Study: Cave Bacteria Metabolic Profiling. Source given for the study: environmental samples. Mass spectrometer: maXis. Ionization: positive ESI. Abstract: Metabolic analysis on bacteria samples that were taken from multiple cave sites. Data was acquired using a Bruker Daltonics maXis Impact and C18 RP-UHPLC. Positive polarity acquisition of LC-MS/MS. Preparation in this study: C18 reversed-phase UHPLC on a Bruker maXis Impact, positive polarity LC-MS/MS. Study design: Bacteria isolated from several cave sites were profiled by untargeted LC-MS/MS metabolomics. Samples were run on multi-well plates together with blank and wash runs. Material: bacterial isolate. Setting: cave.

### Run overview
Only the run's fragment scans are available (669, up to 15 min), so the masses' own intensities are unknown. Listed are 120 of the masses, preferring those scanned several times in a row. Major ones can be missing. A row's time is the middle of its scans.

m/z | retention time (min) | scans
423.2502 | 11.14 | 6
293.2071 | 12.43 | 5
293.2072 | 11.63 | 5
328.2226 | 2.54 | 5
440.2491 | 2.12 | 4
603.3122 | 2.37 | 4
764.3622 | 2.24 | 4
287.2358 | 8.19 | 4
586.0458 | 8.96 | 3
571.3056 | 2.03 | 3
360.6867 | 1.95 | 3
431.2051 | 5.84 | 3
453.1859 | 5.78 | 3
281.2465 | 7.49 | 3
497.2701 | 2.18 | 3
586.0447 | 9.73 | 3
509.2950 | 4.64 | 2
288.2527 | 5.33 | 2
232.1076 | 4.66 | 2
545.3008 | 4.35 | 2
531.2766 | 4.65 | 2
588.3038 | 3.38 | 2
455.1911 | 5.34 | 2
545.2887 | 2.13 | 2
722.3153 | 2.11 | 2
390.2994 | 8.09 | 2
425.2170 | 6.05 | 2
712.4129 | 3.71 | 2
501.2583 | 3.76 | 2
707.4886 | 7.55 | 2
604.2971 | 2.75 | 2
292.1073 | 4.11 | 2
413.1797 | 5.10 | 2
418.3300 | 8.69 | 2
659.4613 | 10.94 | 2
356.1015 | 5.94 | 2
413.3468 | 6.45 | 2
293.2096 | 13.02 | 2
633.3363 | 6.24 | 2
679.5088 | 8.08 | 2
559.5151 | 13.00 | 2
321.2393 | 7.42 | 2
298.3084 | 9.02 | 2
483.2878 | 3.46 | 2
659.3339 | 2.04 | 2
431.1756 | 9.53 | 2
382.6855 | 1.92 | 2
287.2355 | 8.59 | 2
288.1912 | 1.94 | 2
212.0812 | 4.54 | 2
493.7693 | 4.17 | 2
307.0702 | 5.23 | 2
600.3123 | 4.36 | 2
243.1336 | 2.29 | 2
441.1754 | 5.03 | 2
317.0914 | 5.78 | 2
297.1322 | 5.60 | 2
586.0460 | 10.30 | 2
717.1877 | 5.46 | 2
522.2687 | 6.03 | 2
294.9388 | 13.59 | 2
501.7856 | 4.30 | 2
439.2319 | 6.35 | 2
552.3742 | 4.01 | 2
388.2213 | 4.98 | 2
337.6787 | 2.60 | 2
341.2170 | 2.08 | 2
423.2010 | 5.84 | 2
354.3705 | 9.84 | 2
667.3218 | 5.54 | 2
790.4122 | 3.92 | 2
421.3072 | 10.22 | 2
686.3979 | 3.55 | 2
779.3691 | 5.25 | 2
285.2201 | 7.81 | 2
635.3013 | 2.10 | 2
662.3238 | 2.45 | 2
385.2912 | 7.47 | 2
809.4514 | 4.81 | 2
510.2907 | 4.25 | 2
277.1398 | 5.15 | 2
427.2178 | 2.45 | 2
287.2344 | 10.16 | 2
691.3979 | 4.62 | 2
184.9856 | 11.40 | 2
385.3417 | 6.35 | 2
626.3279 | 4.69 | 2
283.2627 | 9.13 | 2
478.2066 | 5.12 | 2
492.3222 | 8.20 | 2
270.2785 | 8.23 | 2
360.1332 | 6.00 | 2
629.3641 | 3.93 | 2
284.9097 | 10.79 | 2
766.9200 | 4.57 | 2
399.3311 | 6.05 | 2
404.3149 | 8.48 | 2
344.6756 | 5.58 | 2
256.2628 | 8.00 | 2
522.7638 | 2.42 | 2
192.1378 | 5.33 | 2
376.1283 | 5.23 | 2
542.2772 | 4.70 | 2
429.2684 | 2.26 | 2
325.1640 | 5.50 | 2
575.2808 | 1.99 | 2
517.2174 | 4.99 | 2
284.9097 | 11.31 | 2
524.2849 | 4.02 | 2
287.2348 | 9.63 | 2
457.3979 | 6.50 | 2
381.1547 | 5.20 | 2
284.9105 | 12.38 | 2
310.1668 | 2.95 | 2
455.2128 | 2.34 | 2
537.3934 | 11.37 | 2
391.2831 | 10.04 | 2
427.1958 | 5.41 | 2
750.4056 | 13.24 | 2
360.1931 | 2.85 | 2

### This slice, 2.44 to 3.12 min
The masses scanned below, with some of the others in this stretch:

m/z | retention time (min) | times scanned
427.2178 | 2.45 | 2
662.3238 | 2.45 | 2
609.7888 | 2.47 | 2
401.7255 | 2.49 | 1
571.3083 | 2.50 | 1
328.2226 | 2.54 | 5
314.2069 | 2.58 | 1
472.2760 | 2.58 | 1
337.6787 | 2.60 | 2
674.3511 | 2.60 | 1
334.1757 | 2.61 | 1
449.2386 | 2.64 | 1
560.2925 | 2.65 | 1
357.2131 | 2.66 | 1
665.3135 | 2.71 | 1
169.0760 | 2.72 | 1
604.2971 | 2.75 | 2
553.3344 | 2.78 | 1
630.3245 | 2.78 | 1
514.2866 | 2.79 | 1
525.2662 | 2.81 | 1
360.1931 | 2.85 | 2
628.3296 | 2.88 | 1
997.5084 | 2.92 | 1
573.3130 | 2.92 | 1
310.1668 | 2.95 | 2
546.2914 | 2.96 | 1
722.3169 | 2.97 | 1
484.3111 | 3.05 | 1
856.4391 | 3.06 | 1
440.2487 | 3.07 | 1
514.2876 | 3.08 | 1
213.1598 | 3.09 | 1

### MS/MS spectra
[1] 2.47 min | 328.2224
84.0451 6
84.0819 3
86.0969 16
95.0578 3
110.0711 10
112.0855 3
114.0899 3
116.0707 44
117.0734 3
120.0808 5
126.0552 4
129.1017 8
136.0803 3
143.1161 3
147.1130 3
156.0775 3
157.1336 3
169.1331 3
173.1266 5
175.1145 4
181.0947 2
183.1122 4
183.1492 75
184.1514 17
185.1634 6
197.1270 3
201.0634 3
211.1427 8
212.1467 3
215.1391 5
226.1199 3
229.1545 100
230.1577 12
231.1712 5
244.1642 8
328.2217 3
Tentatively Diprotin B, CC(C)CC(NC(=O)C1CCCN1C(=O)C(N)C(C)C)C(=O)O or a related isomer (C16H29N3O4, [M+H]+). Confidence 0.52.
Chance of each structure for C16H29N3O4 [M+H]+:
Diprotin B, CC(C)CC(NC(=O)C1CCCN1C(=O)C(N)C(C)C)C(=O)O (0.26)
CCC(C)C(NC(=O)C1CCCN1C(=O)C(N)C(C)C)C(=O)O (0.14)
none of these (0.60)
Annotated peaks:
m/z 84.0451 C4H6NO+
m/z 86.0969 C5H12N+
m/z 110.0711 C5H8N3+
m/z 116.0707 C5H10NO2+
m/z 120.0808 C8H10N+
m/z 129.1017 C6H13N2O+
m/z 173.1266 C8H17N2O2+
m/z 183.1492 C10H19N2O+
m/z 185.1634 C10H21N2O+
m/z 211.1427 C11H19N2O2+
m/z 215.1391 C10H19N2O3+
m/z 229.1545 C11H21N2O3+ (loss of C5H9NO)
m/z 231.1712 C11H23N2O3+ (loss of C5H7NO)
m/z 244.1642 C11H22N3O3+ (loss of C5H8O)
m/z 328.2217 precursor

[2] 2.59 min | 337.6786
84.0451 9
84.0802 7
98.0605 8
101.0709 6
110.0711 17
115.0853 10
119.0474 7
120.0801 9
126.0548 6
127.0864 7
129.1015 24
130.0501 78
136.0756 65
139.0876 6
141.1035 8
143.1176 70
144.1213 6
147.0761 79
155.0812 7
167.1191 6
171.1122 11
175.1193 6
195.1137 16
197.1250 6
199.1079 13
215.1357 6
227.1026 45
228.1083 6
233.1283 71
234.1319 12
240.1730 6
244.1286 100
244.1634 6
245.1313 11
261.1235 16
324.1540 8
Fragments with one fitting formula: 115.0853 C5H11N2O+, 101.0709 C4H9N2O+, 84.0802 C5H10N+, 84.0451 C4H6NO+. No formula scored well. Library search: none.

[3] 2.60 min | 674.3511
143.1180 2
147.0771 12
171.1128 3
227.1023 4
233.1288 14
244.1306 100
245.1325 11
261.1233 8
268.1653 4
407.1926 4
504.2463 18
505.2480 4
Tentatively CC(N)C(=O)NC(C(=O)N1CCCC1C(=O)NC(Cc1ccc(O)cc1)C(=O)N1CCCC1C(=O)NC(CCC(N)=O)C(=O)O)C(C)C or a related isomer (C32H47N7O9, [M+H]+). Confidence 0.51.
Annotated peaks:
m/z 147.0771 C5H11N2O3+
m/z 233.1288 C13H17N2O2+
m/z 261.1233 C14H17N2O3+
m/z 268.1653 C13H22N3O3+

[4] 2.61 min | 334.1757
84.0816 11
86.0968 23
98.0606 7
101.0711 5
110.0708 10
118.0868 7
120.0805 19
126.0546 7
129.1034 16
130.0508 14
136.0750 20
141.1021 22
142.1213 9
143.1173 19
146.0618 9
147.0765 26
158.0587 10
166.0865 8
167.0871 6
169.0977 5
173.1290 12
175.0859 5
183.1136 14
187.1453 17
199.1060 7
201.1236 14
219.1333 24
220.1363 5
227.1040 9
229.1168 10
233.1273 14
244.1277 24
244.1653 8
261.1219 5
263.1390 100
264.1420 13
Tentatively Ala-Pro-Phe, CC(N)C(=O)N1CCCC1C(=O)NC(Cc1ccccc1)C(=O)O or a related isomer (C17H23N3O4, [M+H]+). Confidence 0.57.
Annotated peaks:
m/z 84.0816 C5H10N+
m/z 86.0968 C5H12N+
m/z 98.0606 C5H8NO+
m/z 101.0711 C4H9N2O+
m/z 110.0708 C5H8N3+
m/z 118.0868 C5H12NO2+
m/z 120.0805 C8H10N+
m/z 126.0546 C6H8NO2+
m/z 129.1034 C6H13N2O+
m/z 130.0508 C5H8NO3+
m/z 136.0750 C8H10NO+
m/z 141.1021 C7H13N2O+
m/z 142.1213 C8H16NO+
m/z 143.1173 C7H15N2O+
m/z 146.0618 C9H8NO+
m/z 147.0765 C5H11N2O3+
m/z 158.0587 C10H8NO+
m/z 166.0865 C9H12NO2+
m/z 167.0871 C13H11+
m/z 169.0977 C8H13N2O2+
m/z 173.1290 C8H17N2O2+
m/z 175.0859 C10H11N2O+
m/z 183.1136 C9H15N2O2+
m/z 187.1453 C9H19N2O2+
m/z 199.1060 C9H15N2O3+
m/z 201.1236 C9H17N2O3+
m/z 219.1333 C9H19N2O4+
m/z 227.1040 C10H15N2O4+
m/z 229.1168 C10H17N2O4+
m/z 233.1273 C13H17N2O2+
m/z 244.1277 C10H18N3O4+ (loss of C7H6)
m/z 261.1219 C14H17N2O3+ (loss of C3H7NO)
m/z 263.1390 C14H19N2O3+ (loss of C3H5NO)

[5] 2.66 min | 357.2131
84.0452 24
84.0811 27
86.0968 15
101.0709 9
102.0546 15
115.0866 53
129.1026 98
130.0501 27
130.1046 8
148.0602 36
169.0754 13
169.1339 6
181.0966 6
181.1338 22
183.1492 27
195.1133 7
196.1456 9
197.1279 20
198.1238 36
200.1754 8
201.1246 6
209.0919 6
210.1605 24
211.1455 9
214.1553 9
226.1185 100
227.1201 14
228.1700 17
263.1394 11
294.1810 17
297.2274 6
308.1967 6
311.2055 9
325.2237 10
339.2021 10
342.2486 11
Ion C16H29N4O5+, likely [M+H]+ of C16H28N4O5; structure open. Confidence 0.90.
Chance of each structure for C16H28N4O5 [M+H]+:
Pro-Gln-Ile, CCC(C)C(NC(=O)C(CCC(N)=O)NC(=O)C1CCCN1)C(=O)O (0.16)
none of these (0.84)
Annotated peaks:
m/z 84.0452 C4H6NO+
m/z 84.0811 C5H10N+
m/z 86.0968 C5H12N+
m/z 101.0709 C4H9N2O+
m/z 102.0546 C4H8NO2+
m/z 115.0866 C5H11N2O+
m/z 129.1026 C6H13N2O+
m/z 130.0501 C5H8NO3+
m/z 148.0602 C5H10NO4+
m/z 169.0754 C11H9N2+
m/z 169.1339 C9H17N2O+
m/z 181.0966 C9H13N2O2+
m/z 181.1338 C10H17N2O+
m/z 183.1492 C10H19N2O+
m/z 195.1133 C10H15N2O2+
m/z 196.1456 C10H18N3O+
m/z 197.1279 C10H17N2O2+
m/z 198.1238 C9H16N3O2+
m/z 200.1754 C10H22N3O+
m/z 201.1246 C9H17N2O3+
m/z 209.0919 C10H13N2O3+
m/z 210.1605 C11H20N3O+
m/z 211.1455 C11H19N2O2+
m/z 214.1553 C10H20N3O2+
m/z 226.1185 C10H16N3O3+
m/z 228.1700 C11H22N3O2+
m/z 263.1394 C14H19N2O3+
m/z 294.1810 C15H24N3O3+ (loss of CH5NO2)
m/z 311.2055 C15H27N4O3+ (loss of CH2O2)
m/z 339.2021 C16H27N4O4+ (loss of H2O)

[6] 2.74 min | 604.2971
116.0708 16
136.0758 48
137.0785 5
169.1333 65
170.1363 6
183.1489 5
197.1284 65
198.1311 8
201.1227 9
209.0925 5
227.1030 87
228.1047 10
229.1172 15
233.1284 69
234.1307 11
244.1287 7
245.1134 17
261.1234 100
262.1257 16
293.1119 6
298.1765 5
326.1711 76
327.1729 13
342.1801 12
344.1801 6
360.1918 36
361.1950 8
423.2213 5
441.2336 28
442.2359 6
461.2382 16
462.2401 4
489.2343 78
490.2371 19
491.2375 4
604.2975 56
Likely beta-casochemotide-1, CC(C)C(NC(=O)C1CCCN1C(=O)C(N)Cc1ccc(O)cc1)C(=O)NC(CCC(=O)O)C(=O)N1CCCC1C(=O)O or a close isomer (C29H41N5O9, [M+H]+). Confidence 0.74. Likely class: Polypeptides.
Annotated peaks:
m/z 116.0708 C5H10NO2+
m/z 136.0758 C8H10NO+
m/z 169.1333 C9H17N2O+
m/z 183.1489 C10H19N2O+
m/z 197.1284 C10H17N2O2+
m/z 201.1227 C9H17N2O3+
m/z 209.0925 C10H13N2O3+
m/z 227.1030 C10H15N2O4+
m/z 233.1284 C13H17N2O2+
m/z 244.1287 C10H18N3O4+
m/z 245.1134 C10H17N2O5+
m/z 261.1234 C14H17N2O3+
m/z 298.1765 C14H24N3O4+
m/z 461.2382 C23H33N4O6+
m/z 489.2343 C24H33N4O7+
m/z 604.2975 precursor

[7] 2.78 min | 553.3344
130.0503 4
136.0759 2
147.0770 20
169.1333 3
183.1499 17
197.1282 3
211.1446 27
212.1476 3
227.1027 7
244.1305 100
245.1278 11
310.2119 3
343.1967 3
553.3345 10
Tentatively CC(C)CC(N)C(=O)N1CCCC1C(=O)NC(C(=O)N1CCCC1C(=O)NC(CCC(N)=O)C(=O)O)C(C)C or a related isomer (C26H44N6O7, [M+H]+). Confidence 0.54.
Annotated peaks:
m/z 147.0770 C5H11N2O3+
m/z 183.1499 C10H19N2O+
m/z 211.1446 C11H19N2O2+
m/z 245.1278 C14H17N2O2+
m/z 553.3345 precursor

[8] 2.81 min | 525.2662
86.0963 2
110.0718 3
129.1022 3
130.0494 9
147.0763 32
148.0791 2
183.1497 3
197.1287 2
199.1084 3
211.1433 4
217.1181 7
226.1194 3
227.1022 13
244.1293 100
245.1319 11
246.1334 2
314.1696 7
Ion formula probably C23H37N6O8+. Confidence 0.53.
Annotated peaks:
m/z 130.0494 C5H8NO3+
m/z 147.0763 C5H11N2O3+
m/z 211.1433 C11H19N2O2+
m/z 244.1293 C10H18N3O4+

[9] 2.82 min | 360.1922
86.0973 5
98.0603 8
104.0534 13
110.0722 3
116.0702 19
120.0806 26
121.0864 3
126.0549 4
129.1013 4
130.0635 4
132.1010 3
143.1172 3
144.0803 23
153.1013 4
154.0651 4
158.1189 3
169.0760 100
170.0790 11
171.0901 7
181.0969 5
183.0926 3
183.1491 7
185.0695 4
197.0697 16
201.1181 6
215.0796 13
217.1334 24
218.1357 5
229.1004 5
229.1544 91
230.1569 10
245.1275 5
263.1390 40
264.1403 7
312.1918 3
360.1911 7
Tentatively Pro-Phe-Pro, O=C(NC(Cc1ccccc1)C(=O)N1CCCC1C(=O)O)C1CCCN1 or a related isomer (C19H25N3O4, [M+H]+). This scan alone may not settle the call. Confidence 0.52.
Chance of each structure for C19H25N3O4 [M+H]+:
Pro-Phe-Pro, O=C(NC(Cc1ccccc1)C(=O)N1CCCC1C(=O)O)C1CCCN1 (0.36)
none of these (0.64)
Annotated peaks:
m/z 86.0973 C5H12N+
m/z 98.0603 C5H8NO+
m/z 116.0702 C5H10NO2+
m/z 120.0806 C8H10N+
m/z 129.1013 C6H13N2O+
m/z 130.0635 C9H8N+
m/z 144.0803 C10H10N+
m/z 153.1013 C8H13N2O+
m/z 169.0760 C11H9N2+
m/z 171.0901 C11H11N2+
m/z 181.0969 C9H13N2O2+
m/z 183.1491 C10H19N2O+
m/z 197.0697 C12H9N2O+
m/z 215.0796 C12H11N2O2+
m/z 217.1334 C13H17N2O+
m/z 229.1004 C18H13+
m/z 229.1544 C11H21N2O3+
m/z 245.1275 C14H17N2O2+
m/z 263.1390 C14H19N2O3+ (loss of C5H7NO)
m/z 360.1911 precursor

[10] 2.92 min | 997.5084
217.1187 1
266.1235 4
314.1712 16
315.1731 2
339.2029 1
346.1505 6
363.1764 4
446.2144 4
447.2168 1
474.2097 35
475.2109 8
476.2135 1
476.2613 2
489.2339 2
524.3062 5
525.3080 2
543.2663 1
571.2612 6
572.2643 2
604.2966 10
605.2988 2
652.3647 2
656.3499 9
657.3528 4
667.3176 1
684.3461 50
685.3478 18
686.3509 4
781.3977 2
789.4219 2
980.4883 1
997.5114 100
Ion C46H69N12O13+, likely [M+H]+ of C46H68N12O13; structure open. Confidence 0.73.
Chance of each structure for C46H68N12O13 [M+H]+:
CC(C)CC(NC(=O)C1CCCN1C(=O)C(CCC(N)=O)NC(=O)C(Cc1cnc[nH]1)NC(=O)C1CCCN1C(=O)C1CCC(=O)N1)C(=O)N1CCCC1C(=O)N1CCCC1C(=O)NC(C(=O)O)C(C)O (in silico) (0.08)
CCC(C)C(NC(=O)C1CCCN1C(=O)C(CCC(N)=O)NC(=O)C(Cc1cnc[nH]1)NC(=O)C1CCCN1C(=O)C1CCC(=O)N1)C(=O)N1CCCC1C(=O)N1CCCC1C(=O)NC(C(=O)O)C(C)O (in silico) (0.03)
none of these (0.89)

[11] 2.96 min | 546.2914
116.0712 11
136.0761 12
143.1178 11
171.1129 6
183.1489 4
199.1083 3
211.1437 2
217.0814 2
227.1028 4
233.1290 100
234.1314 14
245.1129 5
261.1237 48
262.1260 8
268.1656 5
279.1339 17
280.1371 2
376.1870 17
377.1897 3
Tentatively CC(N)C(=O)NC(C(=O)N1CCCC1C(=O)NC(Cc1ccc(O)cc1)C(=O)N1CCCC1C(=O)O)C(C)C or a related isomer (C27H39N5O7, [M+H]+). Confidence 0.63. Likely class: Polypeptides.
Annotated peaks:
m/z 116.0712 C5H10NO2+
m/z 136.0761 C8H10NO+
m/z 143.1178 C7H15N2O+
m/z 171.1129 C8H15N2O2+
m/z 227.1028 C10H15N2O4+
m/z 233.1290 C13H17N2O2+
m/z 245.1129 C10H17N2O5+
m/z 261.1237 C14H17N2O3+
m/z 268.1656 C13H22N3O3+
m/z 279.1339 C14H19N2O4+

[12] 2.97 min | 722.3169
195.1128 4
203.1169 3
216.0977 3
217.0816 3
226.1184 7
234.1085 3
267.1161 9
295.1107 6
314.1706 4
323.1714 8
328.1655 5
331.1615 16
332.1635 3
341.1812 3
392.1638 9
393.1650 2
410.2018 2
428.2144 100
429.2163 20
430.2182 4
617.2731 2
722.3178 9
Ion C32H48N7O10S+, likely [M+H]+ of C32H47N7O10S; structure open. Confidence 0.81.
Chance of each structure for C32H47N7O10S [M+H]+:
CS(=O)CCC(N)C(=O)NC(Cc1ccccc1)C(=O)N1CCCC1C(=O)N1CCCC1C(=O)NC(CCC(N)=O)C(=O)NC(CO)C(=O)O (in silico) (0.20)
none of these (0.80)
Annotated peaks:
m/z 226.1184 C10H16N3O3+
m/z 722.3178 precursor

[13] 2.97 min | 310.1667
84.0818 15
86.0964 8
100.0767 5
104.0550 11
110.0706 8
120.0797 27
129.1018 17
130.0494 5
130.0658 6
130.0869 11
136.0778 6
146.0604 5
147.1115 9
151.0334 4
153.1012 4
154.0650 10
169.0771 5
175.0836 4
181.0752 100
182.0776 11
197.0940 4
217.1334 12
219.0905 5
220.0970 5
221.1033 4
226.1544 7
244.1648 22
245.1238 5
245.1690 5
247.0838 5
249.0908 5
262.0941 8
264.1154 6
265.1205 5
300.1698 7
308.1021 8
Fragments with one fitting formula: 86.0964 C5H12N+, 84.0818 C5H10N+. Commonly read as 84.0818 (lysine or pipecolate immonium), though other structures fit. No formula scored well. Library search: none.

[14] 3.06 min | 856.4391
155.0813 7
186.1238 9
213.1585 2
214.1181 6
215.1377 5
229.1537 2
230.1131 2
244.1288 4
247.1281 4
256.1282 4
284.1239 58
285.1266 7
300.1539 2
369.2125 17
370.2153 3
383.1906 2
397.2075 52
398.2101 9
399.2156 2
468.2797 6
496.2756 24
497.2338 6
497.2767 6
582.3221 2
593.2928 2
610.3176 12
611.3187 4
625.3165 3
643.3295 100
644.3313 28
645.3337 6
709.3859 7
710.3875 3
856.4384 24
Ion C37H62N9O14+, likely [M+H]+ of C37H61N9O14; structure open. Confidence 0.85. Likely class: Carboxylic acids and derivatives.
Chance of each structure for C37H61N9O14 [M+H]+:
CCC(C)C(NC(=O)C(CCC(=O)O)NC(=O)CNC(=O)C1CCCN1C(=O)C(NC(=O)C(N)CC(N)=O)C(C)C)C(=O)NC(C(=O)NC(CCC(=O)O)C(=O)O)C(C)C (in silico) (0.07)
CC(C)CC(NC(=O)C(CCC(=O)O)NC(=O)CNC(=O)C1CCCN1C(=O)C(NC(=O)C(N)CC(N)=O)C(C)C)C(=O)NC(C(=O)NC(CCC(=O)O)C(=O)O)C(C)C (in silico) (0.04)
none of these (0.89)
Annotated peaks:
m/z 155.0813 C7H11N2O2+
m/z 186.1238 C8H16N3O2+
m/z 856.4384 precursor

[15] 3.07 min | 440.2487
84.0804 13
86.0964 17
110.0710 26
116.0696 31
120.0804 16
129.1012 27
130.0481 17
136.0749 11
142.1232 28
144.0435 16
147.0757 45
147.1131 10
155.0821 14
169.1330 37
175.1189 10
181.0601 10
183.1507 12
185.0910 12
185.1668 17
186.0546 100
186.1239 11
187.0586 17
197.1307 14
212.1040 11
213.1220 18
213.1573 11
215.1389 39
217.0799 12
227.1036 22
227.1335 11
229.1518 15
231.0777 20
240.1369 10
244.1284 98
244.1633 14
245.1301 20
Ion C20H34N5O6+, likely [M+H]+ of C20H33N5O6; structure open. This scan alone may not settle the call. Confidence 0.72.
Annotated peaks:
m/z 84.0804 C5H10N+
m/z 86.0964 C5H12N+
m/z 110.0710 C5H8N3+
m/z 116.0696 C5H10NO2+
m/z 120.0804 C8H10N+
m/z 129.1012 C6H13N2O+
m/z 136.0749 C8H10NO+
m/z 142.1232 C8H16NO+
m/z 144.0435 C9H6NO+
m/z 147.0757 C5H11N2O3+
m/z 147.1131 C6H15N2O2+
m/z 155.0821 C7H11N2O2+
m/z 169.1330 C9H17N2O+
m/z 175.1189 C6H15N4O2+
m/z 181.0601 C8H9N2O3+
m/z 183.1507 C10H19N2O+
m/z 185.1668 C10H21N2O+
m/z 186.0546 C11H8NO2+
m/z 186.1239 C8H16N3O2+
m/z 212.1040 C9H14N3O3+
m/z 215.1389 C10H19N2O3+
m/z 227.1036 C10H15N2O4+
m/z 227.1335 C6H19N4O5+
m/z 231.0777 C12H11N2O3+
m/z 244.1284 C10H18N3O4+
m/z 244.1633 C11H22N3O3+

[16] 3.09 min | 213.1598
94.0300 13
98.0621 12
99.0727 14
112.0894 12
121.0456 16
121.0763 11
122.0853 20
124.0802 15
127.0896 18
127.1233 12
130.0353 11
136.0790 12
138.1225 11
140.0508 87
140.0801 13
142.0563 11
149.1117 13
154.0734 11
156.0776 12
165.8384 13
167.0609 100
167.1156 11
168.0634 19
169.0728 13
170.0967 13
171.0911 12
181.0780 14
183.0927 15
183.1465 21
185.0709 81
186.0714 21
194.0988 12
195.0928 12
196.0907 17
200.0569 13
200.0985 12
The ion is C11H21N2O2+. This scan alone may not settle the call. Some main peaks are unassigned, so the spectrum may be mixed.

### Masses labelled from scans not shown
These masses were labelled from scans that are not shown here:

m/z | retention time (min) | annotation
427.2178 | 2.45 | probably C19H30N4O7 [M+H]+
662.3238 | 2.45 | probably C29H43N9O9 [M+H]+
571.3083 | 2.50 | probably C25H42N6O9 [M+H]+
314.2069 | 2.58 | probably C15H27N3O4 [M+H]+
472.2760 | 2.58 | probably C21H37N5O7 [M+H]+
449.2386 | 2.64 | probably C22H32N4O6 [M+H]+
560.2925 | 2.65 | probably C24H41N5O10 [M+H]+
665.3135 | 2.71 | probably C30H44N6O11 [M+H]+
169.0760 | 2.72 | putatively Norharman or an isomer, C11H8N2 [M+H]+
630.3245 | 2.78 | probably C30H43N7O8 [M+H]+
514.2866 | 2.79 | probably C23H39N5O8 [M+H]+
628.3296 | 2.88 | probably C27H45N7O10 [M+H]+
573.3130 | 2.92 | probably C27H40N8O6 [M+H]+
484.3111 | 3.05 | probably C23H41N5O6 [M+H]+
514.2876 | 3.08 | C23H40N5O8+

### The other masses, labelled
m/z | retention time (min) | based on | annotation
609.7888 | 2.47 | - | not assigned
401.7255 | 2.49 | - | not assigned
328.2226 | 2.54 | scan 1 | tentatively Diprotin B or an isomer, C16H29N3O4 [M+H]+
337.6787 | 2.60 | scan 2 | not assigned
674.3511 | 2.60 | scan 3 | tentatively CC(N)C(=O)NC(C(=O)N1CCCC1C(=O)NC(Cc1ccc(O)cc1)C(=O)N1CCCC1C(=O)NC(CCC(N)=O)C(=O)O)C(C)C or an isomer, C32H47N7O9 [M+H]+
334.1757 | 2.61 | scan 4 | tentatively Ala-Pro-Phe or an isomer, C17H23N3O4 [M+H]+
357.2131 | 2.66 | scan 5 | probably C16H28N4O5 [M+H]+
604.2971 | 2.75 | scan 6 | likely beta-casochemotide-1 or an isomer, C29H41N5O9 [M+H]+
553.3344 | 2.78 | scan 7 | tentatively CC(C)CC(N)C(=O)N1CCCC1C(=O)NC(C(=O)N1CCCC1C(=O)NC(CCC(N)=O)C(=O)O)C(C)C or an isomer, C26H44N6O7 [M+H]+
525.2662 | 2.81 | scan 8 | tentatively C23H37N6O8+
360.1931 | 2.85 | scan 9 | tentatively Pro-Phe-Pro or an isomer, C19H25N3O4 [M+H]+
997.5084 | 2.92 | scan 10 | probably C46H68N12O13 [M+H]+
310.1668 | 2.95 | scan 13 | not assigned
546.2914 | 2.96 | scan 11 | tentatively CC(N)C(=O)NC(C(=O)N1CCCC1C(=O)NC(Cc1ccc(O)cc1)C(=O)N1CCCC1C(=O)O)C(C)C or an isomer, C27H39N5O7 [M+H]+
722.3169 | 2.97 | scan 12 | probably C32H47N7O10S [M+H]+
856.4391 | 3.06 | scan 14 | probably C37H61N9O14 [M+H]+
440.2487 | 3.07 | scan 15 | probably C20H33N5O6 [M+H]+
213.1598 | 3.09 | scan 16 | probably C11H21N2O2+ (the spectrum may be mixed)